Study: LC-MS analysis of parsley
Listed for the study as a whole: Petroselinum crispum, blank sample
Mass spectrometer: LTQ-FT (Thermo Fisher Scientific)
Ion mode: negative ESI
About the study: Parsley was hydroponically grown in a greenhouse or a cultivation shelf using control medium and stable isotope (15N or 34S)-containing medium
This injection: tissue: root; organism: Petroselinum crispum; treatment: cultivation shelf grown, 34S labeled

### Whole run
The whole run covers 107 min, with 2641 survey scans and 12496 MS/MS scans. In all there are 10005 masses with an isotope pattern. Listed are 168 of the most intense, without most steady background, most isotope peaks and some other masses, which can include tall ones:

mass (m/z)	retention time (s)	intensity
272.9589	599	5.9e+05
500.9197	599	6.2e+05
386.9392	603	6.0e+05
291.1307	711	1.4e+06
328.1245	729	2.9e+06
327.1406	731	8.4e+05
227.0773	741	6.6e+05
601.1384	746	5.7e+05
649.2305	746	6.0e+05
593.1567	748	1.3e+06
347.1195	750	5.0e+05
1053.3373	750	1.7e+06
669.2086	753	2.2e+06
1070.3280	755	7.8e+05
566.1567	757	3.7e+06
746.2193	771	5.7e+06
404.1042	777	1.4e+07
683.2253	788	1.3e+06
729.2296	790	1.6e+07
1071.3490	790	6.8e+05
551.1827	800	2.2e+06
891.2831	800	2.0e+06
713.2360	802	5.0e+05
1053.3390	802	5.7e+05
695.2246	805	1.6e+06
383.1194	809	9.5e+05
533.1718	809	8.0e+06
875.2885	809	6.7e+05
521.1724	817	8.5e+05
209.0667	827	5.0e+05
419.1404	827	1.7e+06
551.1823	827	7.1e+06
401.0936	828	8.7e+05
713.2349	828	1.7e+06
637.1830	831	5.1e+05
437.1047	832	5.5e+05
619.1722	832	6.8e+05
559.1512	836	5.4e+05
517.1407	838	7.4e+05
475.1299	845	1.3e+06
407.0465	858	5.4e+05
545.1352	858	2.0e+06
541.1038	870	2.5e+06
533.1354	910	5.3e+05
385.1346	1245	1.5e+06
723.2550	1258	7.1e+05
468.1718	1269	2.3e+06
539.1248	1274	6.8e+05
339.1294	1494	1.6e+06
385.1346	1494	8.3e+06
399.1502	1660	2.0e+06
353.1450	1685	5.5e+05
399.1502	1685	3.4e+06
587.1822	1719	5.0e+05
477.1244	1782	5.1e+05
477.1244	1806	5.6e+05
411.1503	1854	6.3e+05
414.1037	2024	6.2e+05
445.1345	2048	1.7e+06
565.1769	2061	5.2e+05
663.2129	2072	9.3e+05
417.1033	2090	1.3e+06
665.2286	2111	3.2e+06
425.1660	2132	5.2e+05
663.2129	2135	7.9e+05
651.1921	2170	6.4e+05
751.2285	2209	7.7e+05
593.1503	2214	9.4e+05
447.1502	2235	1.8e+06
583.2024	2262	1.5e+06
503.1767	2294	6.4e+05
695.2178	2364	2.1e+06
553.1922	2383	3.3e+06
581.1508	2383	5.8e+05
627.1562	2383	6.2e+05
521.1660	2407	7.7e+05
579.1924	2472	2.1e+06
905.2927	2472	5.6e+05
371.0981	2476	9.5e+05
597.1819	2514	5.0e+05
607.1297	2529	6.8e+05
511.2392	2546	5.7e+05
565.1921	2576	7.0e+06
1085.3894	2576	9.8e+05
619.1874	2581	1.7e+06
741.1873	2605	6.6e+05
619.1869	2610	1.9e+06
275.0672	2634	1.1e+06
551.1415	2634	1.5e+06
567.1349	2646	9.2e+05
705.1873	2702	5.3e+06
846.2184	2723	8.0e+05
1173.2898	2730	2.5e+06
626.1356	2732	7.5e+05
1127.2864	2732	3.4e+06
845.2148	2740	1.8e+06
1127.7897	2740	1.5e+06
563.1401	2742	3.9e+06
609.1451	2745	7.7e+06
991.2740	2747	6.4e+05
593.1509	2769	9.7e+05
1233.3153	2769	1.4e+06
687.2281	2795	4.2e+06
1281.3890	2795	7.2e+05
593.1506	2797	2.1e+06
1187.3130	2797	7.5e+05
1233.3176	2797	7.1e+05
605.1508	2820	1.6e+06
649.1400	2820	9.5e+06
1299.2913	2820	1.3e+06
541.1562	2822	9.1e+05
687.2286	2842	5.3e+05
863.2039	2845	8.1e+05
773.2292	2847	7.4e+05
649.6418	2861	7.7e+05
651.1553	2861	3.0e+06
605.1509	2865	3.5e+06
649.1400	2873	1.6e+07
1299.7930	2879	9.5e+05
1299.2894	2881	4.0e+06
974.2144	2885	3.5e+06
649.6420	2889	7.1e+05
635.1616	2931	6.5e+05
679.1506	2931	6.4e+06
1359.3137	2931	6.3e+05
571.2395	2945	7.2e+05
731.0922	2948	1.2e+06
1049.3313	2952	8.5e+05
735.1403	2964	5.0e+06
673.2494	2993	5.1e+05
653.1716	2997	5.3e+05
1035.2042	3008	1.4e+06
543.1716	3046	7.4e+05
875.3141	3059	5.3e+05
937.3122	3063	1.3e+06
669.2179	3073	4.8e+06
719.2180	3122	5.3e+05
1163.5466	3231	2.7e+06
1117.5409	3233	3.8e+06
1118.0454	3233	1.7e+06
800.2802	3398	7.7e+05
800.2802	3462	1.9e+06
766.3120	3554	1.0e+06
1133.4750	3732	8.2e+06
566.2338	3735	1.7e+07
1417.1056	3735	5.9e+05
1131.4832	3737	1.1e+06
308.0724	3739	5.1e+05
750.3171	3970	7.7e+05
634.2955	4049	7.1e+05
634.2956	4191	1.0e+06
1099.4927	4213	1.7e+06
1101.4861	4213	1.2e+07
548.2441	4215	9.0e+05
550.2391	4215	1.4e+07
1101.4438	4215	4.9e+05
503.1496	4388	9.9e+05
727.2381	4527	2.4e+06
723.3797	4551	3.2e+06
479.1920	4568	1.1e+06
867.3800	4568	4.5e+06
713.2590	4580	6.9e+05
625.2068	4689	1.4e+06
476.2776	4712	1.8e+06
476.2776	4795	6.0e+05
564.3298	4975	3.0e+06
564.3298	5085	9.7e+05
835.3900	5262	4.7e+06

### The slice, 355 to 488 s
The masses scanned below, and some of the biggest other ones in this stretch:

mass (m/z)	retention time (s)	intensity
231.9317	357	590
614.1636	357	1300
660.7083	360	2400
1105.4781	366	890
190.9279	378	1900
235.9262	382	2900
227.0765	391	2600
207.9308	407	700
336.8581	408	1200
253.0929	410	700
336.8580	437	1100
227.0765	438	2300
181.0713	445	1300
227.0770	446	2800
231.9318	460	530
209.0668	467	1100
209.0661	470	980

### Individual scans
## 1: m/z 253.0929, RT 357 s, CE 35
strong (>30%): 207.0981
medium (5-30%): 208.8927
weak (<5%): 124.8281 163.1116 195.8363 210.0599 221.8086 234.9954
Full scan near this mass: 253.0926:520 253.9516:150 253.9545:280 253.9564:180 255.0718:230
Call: Ion formula probably C9H17O8-. Much of the strong signal is not assigned to this ion.

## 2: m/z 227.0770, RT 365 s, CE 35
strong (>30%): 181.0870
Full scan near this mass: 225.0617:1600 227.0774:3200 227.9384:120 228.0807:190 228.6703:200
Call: Ion formula probably C7H15O8-. This scan alone may not settle the call. Much of the strong signal is not assigned to this ion.

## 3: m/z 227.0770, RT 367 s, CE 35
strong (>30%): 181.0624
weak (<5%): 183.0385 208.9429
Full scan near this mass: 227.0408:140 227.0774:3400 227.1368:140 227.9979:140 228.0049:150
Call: Ion formula probably C7H15O8-. This scan alone may not settle the call. Much of the strong signal is not assigned to this ion.

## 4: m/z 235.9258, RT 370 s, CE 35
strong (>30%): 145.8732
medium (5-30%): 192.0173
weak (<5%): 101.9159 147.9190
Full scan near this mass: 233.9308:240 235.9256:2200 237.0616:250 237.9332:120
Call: Reads as inorganic or metal-containing ion.

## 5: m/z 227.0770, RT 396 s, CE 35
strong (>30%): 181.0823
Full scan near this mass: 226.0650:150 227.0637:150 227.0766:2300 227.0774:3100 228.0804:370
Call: Ion formula probably C7H15O8-. Another ion of the same compound would help confirm this. Much of the strong signal is not assigned to this ion.

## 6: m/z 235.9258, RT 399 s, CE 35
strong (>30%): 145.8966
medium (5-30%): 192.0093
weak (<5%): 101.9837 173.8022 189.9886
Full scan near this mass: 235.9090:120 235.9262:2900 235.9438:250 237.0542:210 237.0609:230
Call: Reads as inorganic or metal-containing ion.

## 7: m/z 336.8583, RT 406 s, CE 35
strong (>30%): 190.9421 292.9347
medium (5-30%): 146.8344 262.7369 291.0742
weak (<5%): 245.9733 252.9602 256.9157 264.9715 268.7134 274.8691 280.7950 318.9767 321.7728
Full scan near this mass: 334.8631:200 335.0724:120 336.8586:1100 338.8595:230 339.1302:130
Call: Reads as inorganic or metal-containing ion.

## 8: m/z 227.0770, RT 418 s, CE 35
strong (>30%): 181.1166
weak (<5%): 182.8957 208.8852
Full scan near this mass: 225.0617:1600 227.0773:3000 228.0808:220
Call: Ion formula probably C7H15O8-. This scan alone may not settle the call. Much of the strong signal is not assigned to this ion.

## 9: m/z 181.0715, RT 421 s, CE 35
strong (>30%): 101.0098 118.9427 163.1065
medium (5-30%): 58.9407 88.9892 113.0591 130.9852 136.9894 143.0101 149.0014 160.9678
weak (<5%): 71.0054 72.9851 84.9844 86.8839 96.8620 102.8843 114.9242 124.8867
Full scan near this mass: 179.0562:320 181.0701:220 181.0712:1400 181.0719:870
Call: Composition C6H13O6-; not identified further. This scan alone may not settle the call. Much of the strong signal is not assigned to this ion.

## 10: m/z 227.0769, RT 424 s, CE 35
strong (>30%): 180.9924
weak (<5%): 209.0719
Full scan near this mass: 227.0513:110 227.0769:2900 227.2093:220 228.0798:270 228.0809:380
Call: Ion formula probably C7H15O8-. This scan alone may not settle the call. Much of the strong signal is not assigned to this ion.

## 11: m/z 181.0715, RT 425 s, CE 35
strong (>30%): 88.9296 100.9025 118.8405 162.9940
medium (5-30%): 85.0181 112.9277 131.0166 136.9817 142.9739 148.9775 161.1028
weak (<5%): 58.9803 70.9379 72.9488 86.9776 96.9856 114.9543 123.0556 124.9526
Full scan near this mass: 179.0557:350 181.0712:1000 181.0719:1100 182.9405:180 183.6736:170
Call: Ion formula probably C6H13O6-. This scan alone may not settle the call. Much of the strong signal is not assigned to this ion.

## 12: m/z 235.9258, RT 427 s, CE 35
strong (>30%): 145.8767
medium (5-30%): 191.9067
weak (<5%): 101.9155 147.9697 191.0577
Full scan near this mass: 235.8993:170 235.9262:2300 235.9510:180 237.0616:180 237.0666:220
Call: Reads as inorganic or metal-containing ion.

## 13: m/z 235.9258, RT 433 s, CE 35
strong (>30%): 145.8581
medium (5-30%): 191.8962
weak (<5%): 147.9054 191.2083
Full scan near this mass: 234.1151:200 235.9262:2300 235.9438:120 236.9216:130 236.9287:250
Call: Reads as inorganic or metal-containing ion.

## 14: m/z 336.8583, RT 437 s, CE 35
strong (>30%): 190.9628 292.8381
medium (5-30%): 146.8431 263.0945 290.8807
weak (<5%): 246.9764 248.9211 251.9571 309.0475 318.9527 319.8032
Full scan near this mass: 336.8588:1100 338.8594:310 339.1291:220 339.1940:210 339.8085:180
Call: Reads as inorganic or metal-containing ion.

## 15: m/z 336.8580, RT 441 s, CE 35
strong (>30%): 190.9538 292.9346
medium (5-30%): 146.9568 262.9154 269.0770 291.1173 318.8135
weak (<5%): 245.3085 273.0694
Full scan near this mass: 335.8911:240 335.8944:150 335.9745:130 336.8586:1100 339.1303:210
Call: Reads as inorganic or metal-containing ion.

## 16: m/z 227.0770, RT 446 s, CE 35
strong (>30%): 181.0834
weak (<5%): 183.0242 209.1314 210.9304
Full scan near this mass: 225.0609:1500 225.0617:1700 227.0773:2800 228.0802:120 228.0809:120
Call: Ion formula probably C7H15O8-. Another ion of the same compound would help confirm this. Much of the strong signal is not assigned to this ion.

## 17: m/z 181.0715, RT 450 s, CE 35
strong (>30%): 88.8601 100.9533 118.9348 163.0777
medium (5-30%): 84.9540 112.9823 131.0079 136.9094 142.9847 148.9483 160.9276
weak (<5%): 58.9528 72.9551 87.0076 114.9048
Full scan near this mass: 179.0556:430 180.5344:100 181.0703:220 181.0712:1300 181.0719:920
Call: Ion formula probably C6H13O6-. This scan alone may not settle the call. Much of the strong signal is not assigned to this ion.

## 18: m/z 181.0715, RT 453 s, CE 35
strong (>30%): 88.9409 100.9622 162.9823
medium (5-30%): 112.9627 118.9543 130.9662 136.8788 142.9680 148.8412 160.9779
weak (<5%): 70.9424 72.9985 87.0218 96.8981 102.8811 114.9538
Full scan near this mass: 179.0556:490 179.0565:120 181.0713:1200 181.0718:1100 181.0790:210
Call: Ion formula probably C6H13O6-. This scan alone may not settle the call. Much of the strong signal is not assigned to this ion. The spectrum may be mixed.

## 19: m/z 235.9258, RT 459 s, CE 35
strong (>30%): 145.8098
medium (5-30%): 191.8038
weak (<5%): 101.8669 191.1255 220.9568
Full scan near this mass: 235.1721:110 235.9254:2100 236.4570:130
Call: Reads as inorganic or metal-containing ion.

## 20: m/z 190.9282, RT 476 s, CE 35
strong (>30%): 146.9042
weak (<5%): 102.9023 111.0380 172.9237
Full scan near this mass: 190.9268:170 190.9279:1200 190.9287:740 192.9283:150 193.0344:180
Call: Reads as inorganic or metal-containing ion.

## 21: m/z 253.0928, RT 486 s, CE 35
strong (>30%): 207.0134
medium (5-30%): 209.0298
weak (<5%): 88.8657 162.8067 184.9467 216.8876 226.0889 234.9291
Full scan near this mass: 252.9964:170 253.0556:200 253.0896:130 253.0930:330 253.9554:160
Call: Ion formula probably C9H17O8-. Much of the strong signal is not assigned to this ion. The spectrum may be mixed.

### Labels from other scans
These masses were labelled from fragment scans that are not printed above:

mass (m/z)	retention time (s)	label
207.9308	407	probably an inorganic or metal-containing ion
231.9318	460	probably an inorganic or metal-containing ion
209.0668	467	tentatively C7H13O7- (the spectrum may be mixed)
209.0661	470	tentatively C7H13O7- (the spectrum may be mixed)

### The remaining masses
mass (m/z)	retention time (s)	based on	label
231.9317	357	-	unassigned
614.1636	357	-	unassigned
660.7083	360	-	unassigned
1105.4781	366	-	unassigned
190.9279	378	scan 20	probably an inorganic or metal-containing ion
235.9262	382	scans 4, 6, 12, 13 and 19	probably an inorganic or metal-containing ion
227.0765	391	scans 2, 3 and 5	tentatively C7H15O8- (the spectrum may be mixed)
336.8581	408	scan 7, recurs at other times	probably an inorganic or metal-containing ion (perhaps background, or a peak's tail)
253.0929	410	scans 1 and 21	tentatively C9H17O8- (the spectrum may be mixed)
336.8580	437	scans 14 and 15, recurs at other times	probably an inorganic or metal-containing ion (perhaps background, or a peak's tail)
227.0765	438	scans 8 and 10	tentatively C7H15O8- (the spectrum may be mixed)
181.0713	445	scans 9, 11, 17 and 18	probably C6H13O6- (the spectrum may be mixed)
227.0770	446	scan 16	tentatively C7H15O8- (the spectrum may be mixed)